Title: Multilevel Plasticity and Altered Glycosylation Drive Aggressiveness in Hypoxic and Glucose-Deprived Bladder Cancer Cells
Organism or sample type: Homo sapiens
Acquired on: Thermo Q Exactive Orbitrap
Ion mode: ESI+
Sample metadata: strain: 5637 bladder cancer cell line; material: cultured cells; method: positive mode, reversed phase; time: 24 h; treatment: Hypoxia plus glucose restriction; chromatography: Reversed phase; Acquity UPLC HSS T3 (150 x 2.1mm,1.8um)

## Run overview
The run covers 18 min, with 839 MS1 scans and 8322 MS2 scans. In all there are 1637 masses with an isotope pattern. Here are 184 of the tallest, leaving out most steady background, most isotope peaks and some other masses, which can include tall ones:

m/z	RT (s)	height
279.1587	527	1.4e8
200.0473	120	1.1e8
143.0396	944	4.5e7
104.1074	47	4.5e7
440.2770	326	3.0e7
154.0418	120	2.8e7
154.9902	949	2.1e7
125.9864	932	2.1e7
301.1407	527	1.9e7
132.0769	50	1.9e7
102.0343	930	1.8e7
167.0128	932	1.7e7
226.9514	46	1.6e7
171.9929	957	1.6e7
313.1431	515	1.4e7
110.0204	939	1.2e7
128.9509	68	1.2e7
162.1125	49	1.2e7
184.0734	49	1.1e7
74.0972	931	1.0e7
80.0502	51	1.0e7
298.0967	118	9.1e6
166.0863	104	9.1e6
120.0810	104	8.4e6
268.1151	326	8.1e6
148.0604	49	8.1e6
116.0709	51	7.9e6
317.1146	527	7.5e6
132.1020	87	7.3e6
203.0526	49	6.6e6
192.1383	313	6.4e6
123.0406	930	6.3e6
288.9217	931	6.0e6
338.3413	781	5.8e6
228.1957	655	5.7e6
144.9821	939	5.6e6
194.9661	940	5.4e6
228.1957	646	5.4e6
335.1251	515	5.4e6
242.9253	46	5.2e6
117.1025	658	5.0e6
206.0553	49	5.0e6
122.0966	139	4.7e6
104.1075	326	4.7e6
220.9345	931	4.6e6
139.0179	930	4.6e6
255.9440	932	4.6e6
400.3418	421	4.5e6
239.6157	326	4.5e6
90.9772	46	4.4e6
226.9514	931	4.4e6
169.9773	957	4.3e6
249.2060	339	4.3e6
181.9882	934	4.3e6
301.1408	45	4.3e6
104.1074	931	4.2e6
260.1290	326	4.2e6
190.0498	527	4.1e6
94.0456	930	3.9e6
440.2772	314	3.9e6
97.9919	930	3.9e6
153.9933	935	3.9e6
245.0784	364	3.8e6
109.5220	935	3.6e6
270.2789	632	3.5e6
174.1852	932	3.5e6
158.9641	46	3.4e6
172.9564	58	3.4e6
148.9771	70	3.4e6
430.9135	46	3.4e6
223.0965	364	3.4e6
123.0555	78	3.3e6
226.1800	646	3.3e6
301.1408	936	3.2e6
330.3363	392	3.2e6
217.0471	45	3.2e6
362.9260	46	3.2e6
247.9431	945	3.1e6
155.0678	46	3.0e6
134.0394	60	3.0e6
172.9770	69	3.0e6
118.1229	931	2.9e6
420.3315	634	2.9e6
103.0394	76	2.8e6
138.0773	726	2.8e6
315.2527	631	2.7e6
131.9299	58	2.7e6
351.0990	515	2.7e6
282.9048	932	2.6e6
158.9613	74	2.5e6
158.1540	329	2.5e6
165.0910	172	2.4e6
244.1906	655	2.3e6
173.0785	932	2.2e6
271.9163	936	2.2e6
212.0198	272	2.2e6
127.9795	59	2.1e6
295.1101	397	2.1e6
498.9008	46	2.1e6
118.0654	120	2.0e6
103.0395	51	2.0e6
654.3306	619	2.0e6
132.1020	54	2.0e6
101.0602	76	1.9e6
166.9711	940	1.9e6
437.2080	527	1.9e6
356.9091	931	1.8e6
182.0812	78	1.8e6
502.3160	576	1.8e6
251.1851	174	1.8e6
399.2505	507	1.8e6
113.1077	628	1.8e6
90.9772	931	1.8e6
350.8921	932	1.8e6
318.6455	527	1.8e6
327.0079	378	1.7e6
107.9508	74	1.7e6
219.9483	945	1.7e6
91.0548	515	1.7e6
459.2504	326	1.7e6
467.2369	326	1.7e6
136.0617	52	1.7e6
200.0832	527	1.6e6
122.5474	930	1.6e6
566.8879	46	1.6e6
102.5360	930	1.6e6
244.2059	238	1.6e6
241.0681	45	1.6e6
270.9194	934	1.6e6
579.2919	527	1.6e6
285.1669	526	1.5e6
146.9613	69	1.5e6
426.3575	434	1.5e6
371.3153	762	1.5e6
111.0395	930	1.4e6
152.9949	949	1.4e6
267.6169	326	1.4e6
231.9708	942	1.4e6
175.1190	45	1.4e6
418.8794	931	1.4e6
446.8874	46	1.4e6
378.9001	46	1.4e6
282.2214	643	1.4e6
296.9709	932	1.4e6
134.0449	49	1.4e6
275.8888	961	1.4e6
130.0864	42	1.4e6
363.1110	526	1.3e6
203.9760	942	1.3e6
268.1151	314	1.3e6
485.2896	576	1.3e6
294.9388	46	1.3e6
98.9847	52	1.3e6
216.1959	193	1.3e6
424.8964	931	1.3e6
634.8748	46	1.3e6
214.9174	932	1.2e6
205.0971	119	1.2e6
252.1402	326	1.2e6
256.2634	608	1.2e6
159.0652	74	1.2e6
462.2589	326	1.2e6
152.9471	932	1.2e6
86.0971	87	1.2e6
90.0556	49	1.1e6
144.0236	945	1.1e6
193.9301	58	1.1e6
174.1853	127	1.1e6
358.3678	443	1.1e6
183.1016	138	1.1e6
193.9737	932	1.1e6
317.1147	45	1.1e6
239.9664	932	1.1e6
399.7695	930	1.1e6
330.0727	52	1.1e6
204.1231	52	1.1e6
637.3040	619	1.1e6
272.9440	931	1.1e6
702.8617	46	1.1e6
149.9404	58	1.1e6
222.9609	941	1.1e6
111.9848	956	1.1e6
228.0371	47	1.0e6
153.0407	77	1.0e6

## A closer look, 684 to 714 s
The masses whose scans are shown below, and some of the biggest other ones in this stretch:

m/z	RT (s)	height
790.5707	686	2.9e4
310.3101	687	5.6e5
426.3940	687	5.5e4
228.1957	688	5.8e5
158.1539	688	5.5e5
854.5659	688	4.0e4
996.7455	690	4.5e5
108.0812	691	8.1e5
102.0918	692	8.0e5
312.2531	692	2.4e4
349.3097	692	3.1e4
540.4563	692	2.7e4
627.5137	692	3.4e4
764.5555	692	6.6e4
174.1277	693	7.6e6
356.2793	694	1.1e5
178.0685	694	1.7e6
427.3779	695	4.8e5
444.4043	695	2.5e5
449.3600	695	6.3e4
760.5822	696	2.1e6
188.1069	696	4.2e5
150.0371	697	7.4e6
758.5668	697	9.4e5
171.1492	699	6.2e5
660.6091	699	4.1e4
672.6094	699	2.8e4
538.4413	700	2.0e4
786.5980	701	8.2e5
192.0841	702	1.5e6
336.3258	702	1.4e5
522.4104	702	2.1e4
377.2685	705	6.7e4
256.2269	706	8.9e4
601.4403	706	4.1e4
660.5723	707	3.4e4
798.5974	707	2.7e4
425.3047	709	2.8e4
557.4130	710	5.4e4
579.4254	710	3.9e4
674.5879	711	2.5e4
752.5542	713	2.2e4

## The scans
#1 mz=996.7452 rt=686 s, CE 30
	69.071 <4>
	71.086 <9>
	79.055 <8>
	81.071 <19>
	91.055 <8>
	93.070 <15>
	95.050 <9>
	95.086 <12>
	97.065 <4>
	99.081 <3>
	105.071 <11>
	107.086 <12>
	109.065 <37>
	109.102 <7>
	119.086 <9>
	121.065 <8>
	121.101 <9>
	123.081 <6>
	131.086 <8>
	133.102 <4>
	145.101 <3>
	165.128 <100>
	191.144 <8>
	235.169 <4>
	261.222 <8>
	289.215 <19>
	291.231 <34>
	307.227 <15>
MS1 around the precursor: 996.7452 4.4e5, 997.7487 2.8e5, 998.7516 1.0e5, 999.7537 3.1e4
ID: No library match. No formula scored well. Fragments with one fitting formula: 131.086 C10H11+, 121.101 C9H13+, 119.086 C9H11+, 109.102 C8H13+, 107.086 C8H11+, 105.071 C8H9+, 95.086 C7H11+, 95.050 C6H7O+, 93.070 C7H9+, 91.055 C7H7+, 81.071 C6H9+, 79.055 C6H7+, 71.086 C5H11+.

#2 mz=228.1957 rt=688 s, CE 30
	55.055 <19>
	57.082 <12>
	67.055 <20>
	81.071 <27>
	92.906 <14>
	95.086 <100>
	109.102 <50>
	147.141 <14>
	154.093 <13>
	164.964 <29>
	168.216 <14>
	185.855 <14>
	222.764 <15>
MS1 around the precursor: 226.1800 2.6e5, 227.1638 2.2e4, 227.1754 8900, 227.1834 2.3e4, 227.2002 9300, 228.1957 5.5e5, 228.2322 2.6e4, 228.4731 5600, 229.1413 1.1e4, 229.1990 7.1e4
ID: Ion formula C13H26NO2+; adduct and structure open. Confidence 0.96.
Annotated peaks: 109.102 C8H13+ (loss of C5H13NO2); 95.086 C7H11+ (loss of C6H15NO2); 81.071 C6H9+ (loss of C7H17NO2); 67.055 C5H7+ (loss of C8H19NO2); 55.055 C4H7+ (loss of C9H19NO2)

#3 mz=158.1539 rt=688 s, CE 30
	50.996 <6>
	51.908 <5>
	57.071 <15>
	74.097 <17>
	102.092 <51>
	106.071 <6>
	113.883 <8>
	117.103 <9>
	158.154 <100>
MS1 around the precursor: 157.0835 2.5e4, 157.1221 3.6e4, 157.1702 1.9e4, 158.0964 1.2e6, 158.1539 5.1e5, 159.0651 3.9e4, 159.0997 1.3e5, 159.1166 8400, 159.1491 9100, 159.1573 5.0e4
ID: C9H20NO+; most likely C9H19NO as [M+H]+. No structure assigned. Confidence 0.90.
Annotated peaks: 158.154 precursor; 102.092 C5H12NO+ (loss of C4H8); 74.097 C4H12N+ (loss of C5H8O); 57.071 C4H9+ (loss of C5H11NO)
Ranked candidates for C9H19NO [M+H]+: isovaleryl diethylamide, CCN(CC)C(=O)CC(C)C: 0.08; N,N-diethylpentanamide, CCCCC(=O)N(CC)CC: 0.04; N-(2-methylpropyl)pentanamide, CCCCC(=O)NCC(C)C: 0.03; other: 0.85

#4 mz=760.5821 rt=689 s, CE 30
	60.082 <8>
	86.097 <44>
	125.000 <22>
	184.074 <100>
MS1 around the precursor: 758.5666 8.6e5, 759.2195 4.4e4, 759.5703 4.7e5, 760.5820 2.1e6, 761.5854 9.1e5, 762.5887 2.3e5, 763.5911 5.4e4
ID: Level 3: PC 34:1 | C42H82NO8P | [M+H]+.
Annotated peaks: 184.074 C5H15NO4P+; 125.000 C2H6O4P+; 86.097 C5H12N+; 60.082 C3H10N+

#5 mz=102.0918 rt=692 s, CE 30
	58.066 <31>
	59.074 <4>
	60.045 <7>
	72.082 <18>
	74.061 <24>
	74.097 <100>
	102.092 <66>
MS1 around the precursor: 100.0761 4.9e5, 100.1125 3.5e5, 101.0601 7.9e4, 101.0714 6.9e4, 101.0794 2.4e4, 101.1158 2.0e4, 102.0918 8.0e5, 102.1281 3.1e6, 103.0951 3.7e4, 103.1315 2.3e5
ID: Ion formula C5H12NO+; adduct and structure open. Confidence 0.94.
Annotated peaks: 102.092 precursor; 74.097 C4H12N+ (loss of CO); 74.061 C3H8NO+ (loss of C2H4); 72.082 C4H10N+ (loss of CH2O); 60.045 C2H6NO+ (loss of C3H6); 58.066 C3H8N+ (loss of C2H4O)

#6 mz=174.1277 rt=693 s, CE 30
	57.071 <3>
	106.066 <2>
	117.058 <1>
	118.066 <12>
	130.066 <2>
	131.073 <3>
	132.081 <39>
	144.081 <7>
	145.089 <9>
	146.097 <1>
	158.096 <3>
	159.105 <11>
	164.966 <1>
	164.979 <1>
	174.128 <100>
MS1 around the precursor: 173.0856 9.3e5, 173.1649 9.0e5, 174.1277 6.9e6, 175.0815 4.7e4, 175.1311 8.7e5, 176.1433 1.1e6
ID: [M+H]+, C12H15N, CC1=CC(C)(C)Nc2ccccc21, 2,2,4-Trimethyl-1,2-dihydroquinoline [level 2]. Class: Organoheterocyclic compounds / Quinolines and derivatives.
Annotated peaks: 174.128 precursor; 159.105 C11H13N+•; 158.096 C11H12N+ (loss of CH4); 145.089 C10H11N+•; 144.081 C10H10N+ (loss of C2H6); 132.081 C9H10N+ (loss of C3H6); 118.066 C8H8N+ (loss of C4H8)

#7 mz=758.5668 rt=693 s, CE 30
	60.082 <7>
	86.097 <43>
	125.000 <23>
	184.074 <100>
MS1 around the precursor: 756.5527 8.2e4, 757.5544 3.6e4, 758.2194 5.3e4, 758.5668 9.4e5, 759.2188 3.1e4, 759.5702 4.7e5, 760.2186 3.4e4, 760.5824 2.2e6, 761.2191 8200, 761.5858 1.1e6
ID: Level 3: PC 34:2 | C42H80NO8P | [M+H]+.
Annotated peaks: 184.074 C5H15NO4P+; 125.000 C2H6O4P+; 86.097 C5H12N+; 60.082 C3H10N+

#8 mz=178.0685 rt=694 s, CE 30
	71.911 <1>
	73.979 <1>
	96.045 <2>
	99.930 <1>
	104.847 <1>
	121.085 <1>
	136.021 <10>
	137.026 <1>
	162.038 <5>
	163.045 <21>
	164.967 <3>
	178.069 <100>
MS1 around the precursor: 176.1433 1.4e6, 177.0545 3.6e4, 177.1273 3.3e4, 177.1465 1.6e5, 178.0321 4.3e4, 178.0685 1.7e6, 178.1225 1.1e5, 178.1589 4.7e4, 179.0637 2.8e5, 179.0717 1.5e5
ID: C10H12NS+; most likely C10H11NS as [M+H]+. No structure assigned. Confidence 0.95.
Annotated peaks: 178.069 precursor; 163.045 C9H9NS+•; 162.038 C9H8NS+ (loss of CH4); 136.021 C7H6NS+ (loss of C3H6)
Ranked candidates for C10H11NS [M+H]+: 2-propan-2-yl-1,3-benzothiazole, CC(C)c1nc2ccccc2s1: 0.07; 2-propan-2-ylthieno[2,3-b]pyridine, CC(C)c1cc2cccnc2s1: 0.04; other: 0.89

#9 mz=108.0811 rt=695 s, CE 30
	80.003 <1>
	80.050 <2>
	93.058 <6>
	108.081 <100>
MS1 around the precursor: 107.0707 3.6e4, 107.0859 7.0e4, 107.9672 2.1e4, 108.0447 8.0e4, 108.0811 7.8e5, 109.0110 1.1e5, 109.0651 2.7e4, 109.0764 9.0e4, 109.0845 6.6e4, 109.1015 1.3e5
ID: Ion formula C7H10N+; adduct and structure open. Confidence 0.92.
Annotated peaks: 108.081 precursor; 93.058 C6H7N+•; 80.050 C5H6N+ (loss of C2H4)
Ranked candidates for C7H9N [M+H]+: 3-ethylpyridine, CCc1cccnc1: 0.37; 4-Methylaniline, Cc1ccc(N)cc1: 0.14; N-Methylaniline, CNc1ccccc1: 0.08; other: 0.41

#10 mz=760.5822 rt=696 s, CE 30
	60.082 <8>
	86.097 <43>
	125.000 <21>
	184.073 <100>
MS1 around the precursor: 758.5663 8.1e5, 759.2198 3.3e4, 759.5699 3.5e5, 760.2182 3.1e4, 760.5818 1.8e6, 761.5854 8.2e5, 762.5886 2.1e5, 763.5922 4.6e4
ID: Level 3: PC 34:1 | C42H82NO8P | [M+H]+.
Annotated peaks: 184.073 C5H15NO4P+; 125.000 C2H6O4P+; 86.097 C5H12N+; 60.082 C3H10N+

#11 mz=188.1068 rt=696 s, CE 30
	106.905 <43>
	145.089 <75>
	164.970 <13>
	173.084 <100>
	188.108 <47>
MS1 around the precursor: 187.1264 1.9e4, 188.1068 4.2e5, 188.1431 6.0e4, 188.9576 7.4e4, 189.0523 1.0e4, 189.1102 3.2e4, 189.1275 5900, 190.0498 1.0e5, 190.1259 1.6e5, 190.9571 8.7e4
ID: Ion formula C12H14NO+; adduct and structure open. Confidence 0.96.
Annotated peaks: 188.108 precursor; 173.084 C11H11NO+•; 145.089 C10H11N+•

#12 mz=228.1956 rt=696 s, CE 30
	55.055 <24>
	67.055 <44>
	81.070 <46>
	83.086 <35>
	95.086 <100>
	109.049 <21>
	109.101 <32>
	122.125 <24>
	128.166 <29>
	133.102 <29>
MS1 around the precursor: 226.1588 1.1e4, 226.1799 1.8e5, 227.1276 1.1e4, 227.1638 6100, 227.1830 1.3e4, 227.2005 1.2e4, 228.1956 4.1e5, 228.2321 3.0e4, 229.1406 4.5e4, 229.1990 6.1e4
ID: Ion formula C13H26NO2+; adduct and structure open. Confidence 1.00.
Annotated peaks: 133.102 C10H13+; 109.101 C8H13+ (loss of C5H13NO2); 95.086 C7H11+ (loss of C6H15NO2); 83.086 C6H11+ (loss of C7H15NO2); 81.070 C6H9+ (loss of C7H17NO2); 67.055 C5H7+ (loss of C8H19NO2); 55.055 C4H7+ (loss of C9H19NO2)

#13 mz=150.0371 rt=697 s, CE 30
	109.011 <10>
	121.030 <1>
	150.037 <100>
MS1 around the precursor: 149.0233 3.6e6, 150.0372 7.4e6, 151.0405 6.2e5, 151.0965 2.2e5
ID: Ion formula C8H8NS+; adduct and structure open. Confidence 1.00. Likely class: Benzothiazoles.
Annotated peaks: 150.037 precursor; 109.011 C6H5S+ (loss of C2H3N)

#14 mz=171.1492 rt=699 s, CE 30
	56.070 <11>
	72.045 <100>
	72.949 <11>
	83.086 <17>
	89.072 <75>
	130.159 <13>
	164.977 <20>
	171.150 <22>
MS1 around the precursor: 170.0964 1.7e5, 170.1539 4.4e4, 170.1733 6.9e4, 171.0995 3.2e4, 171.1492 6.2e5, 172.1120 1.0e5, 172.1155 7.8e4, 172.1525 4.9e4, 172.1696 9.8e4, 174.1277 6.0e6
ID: C9H19N2O+; most likely C9H18N2O as [M+H]+. No structure assigned. Confidence 0.92.
Annotated peaks: 171.150 precursor; 89.072 C3H9N2O+ (loss of C6H10); 83.086 C6H11+ (loss of C3H8N2O); 72.045 C3H6NO+ (loss of C6H13N)
Ranked candidates for C9H18N2O [M+H]+: 3-Cyclohexyl-1,1-dimethylurea, CN(C)C(=O)NC1CCCCC1: 0.34; other: 0.66

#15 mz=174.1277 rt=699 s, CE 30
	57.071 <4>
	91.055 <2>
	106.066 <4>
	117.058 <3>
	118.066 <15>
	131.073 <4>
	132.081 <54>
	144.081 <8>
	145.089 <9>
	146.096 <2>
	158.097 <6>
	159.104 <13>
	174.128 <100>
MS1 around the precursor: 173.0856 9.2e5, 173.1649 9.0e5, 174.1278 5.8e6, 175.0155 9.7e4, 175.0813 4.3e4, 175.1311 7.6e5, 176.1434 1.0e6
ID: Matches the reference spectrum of 2,2,4-Trimethyl-1,2-dihydroquinoline. Formula C12H15N, ion [M+H]+, structure CC1=CC(C)(C)Nc2ccccc21. Compound class: Organoheterocyclic compounds / Quinolines and derivatives.
Annotated peaks: 174.128 precursor; 159.104 C11H13N+•; 158.097 C11H12N+ (loss of CH4); 145.089 C10H11N+•; 144.081 C10H10N+ (loss of C2H6); 132.081 C9H10N+ (loss of C3H6); 118.066 C8H8N+ (loss of C4H8)

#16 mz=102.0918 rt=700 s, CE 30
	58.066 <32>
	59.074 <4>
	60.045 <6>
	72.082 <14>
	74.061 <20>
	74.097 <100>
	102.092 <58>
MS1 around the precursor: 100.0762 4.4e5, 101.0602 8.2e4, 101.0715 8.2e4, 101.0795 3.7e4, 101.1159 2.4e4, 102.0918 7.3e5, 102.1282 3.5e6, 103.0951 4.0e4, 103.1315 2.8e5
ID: Ion formula C5H12NO+; adduct and structure open. Confidence 0.94.
Annotated peaks: 102.092 precursor; 74.097 C4H12N+ (loss of CO); 74.061 C3H8NO+ (loss of C2H4); 72.082 C4H10N+ (loss of CH2O); 60.045 C2H6NO+ (loss of C3H6); 58.066 C3H8N+ (loss of C2H4O)

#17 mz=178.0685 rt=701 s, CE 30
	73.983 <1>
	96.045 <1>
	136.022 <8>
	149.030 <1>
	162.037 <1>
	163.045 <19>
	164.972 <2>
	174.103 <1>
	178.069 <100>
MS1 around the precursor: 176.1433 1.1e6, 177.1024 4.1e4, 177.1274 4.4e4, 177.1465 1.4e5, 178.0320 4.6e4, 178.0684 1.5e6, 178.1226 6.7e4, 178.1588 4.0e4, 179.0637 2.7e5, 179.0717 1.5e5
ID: C10H12NS+; most likely C10H11NS as [M+H]+. No structure assigned. Confidence 0.96.
Annotated peaks: 178.069 precursor; 163.045 C9H9NS+•; 162.037 C9H8NS+ (loss of CH4); 136.022 C7H6NS+ (loss of C3H6)
Ranked candidates for C10H11NS [M+H]+: 2-propan-2-yl-1,3-benzothiazole, CC(C)c1nc2ccccc2s1: 0.07; 2-propan-2-ylthieno[2,3-b]pyridine, CC(C)c1cc2cccnc2s1: 0.04; other: 0.89

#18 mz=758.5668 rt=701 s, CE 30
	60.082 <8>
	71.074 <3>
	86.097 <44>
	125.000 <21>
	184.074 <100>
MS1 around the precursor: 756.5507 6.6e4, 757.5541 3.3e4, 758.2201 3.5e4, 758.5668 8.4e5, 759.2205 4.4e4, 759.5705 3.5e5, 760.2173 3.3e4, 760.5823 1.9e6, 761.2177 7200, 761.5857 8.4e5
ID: [M+H]+ of PC 34:2, C42H80NO8P (rule-based lipid annotation).
Annotated peaks: 184.074 C5H15NO4P+; 125.000 C2H6O4P+; 86.097 C5H12N+; 60.082 C3H10N+

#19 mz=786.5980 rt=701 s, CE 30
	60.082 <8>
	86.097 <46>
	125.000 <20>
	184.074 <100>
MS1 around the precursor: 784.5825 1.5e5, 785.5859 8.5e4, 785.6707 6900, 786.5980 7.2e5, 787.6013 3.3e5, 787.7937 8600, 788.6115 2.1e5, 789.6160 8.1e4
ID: Level 3: PC 36:2 | C44H84NO8P | [M+H]+.
Annotated peaks: 184.074 C5H15NO4P+; 125.000 C2H6O4P+; 86.097 C5H12N+; 60.082 C3H10N+

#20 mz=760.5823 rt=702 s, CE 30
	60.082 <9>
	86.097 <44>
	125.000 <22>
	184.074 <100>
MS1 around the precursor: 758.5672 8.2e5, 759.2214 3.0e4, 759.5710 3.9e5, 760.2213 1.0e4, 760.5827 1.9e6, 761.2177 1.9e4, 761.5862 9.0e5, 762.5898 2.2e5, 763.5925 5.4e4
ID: Fragments are those of a phosphatidylcholine. Mass fits PC 34:1, C42H82NO8P, as [M+H]+.
Annotated peaks: 184.074 C5H15NO4P+; 125.000 C2H6O4P+; 86.097 C5H12N+; 60.082 C3H10N+

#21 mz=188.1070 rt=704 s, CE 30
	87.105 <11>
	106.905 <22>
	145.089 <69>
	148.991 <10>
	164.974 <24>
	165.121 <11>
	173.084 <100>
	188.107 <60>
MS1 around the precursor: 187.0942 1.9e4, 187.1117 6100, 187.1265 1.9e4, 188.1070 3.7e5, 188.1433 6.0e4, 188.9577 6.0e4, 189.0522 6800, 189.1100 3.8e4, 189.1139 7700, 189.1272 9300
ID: Ion formula C12H14NO+; adduct and structure open. Confidence 0.96.
Annotated peaks: 188.107 precursor; 173.084 C11H11NO+•; 145.089 C10H11N+•

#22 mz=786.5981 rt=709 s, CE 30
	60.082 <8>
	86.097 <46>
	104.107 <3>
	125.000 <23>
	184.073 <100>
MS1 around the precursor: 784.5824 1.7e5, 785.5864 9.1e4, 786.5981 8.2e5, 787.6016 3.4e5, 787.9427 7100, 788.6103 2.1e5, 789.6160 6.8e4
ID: Lipid: PC 36:2 (C44H84NO8P, [M+H]+).
Annotated peaks: 184.073 C5H15NO4P+; 125.000 C2H6O4P+; 86.097 C5H12N+; 60.082 C3H10N+

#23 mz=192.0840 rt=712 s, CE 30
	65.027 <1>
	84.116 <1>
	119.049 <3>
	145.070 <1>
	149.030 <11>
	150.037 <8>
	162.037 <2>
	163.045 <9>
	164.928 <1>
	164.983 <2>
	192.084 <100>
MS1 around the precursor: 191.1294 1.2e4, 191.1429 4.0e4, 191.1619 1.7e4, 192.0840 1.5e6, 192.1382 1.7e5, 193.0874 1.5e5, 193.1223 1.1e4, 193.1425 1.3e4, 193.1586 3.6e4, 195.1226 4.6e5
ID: Ion formula C11H14NS+; adduct and structure open. Confidence 0.99.
Annotated peaks: 192.084 precursor; 163.045 C9H9NS+•; 162.037 C9H8NS+ (loss of C2H6); 150.037 C8H8NS+ (loss of C3H6); 149.030 C8H7NS+•

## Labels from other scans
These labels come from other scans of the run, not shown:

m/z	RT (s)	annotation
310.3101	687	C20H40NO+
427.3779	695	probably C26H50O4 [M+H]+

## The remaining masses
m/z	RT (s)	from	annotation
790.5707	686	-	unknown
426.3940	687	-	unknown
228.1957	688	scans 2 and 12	C13H26NO2+
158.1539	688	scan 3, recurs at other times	probably C9H19NO [M+H]+ (perhaps background, or a peak's tail)
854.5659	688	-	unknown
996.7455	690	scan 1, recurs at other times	unknown (perhaps background, or a peak's tail)
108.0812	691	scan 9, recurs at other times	C7H10N+ (perhaps background, or a peak's tail)
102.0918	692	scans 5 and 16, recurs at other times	C5H12NO+ (perhaps background, or a peak's tail)
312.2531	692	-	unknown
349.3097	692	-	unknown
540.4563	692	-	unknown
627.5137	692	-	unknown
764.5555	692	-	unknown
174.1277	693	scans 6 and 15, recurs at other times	putatively 2,2,4-Trimethyl-1,2-dihydroquinoline, C12H15N [M+H]+, usually a lab contaminant (perhaps background, or a peak's tail)
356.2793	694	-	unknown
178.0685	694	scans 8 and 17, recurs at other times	probably C10H11NS [M+H]+ (perhaps background, or a peak's tail)
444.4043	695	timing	probably [M+NH4]+ of the molecule that gives 427.3779 (C26H50O4)
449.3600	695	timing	probably [M+Na]+ of the molecule that gives 427.3779 (C26H50O4)
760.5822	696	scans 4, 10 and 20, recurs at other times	PC 34:1, C42H82NO8P [M+H]+ (perhaps background, or a peak's tail)
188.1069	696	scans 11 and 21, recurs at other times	C12H14NO+ (perhaps background, or a peak's tail)
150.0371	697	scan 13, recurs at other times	C8H8NS+ (perhaps background, or a peak's tail)
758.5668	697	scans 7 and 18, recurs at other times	PC 34:2, C42H80NO8P [M+H]+ (perhaps background, or a peak's tail)
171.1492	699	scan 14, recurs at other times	probably C9H18N2O [M+H]+ (perhaps background, or a peak's tail)
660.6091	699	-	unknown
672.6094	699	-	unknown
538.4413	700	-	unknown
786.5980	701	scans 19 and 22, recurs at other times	PC 36:2, C44H84NO8P [M+H]+ (perhaps background, or a peak's tail)
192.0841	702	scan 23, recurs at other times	C11H14NS+ (perhaps background, or a peak's tail)
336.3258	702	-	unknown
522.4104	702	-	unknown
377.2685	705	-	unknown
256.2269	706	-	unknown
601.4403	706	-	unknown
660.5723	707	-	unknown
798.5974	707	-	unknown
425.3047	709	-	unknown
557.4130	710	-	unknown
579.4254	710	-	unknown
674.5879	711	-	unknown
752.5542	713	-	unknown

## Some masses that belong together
- At 695 s, 3 masses probably come from one molecule, C26H50O4: 427.3779 [M+H]+, 449.3600 [M+Na]+ and 444.4043 [M+NH4]+.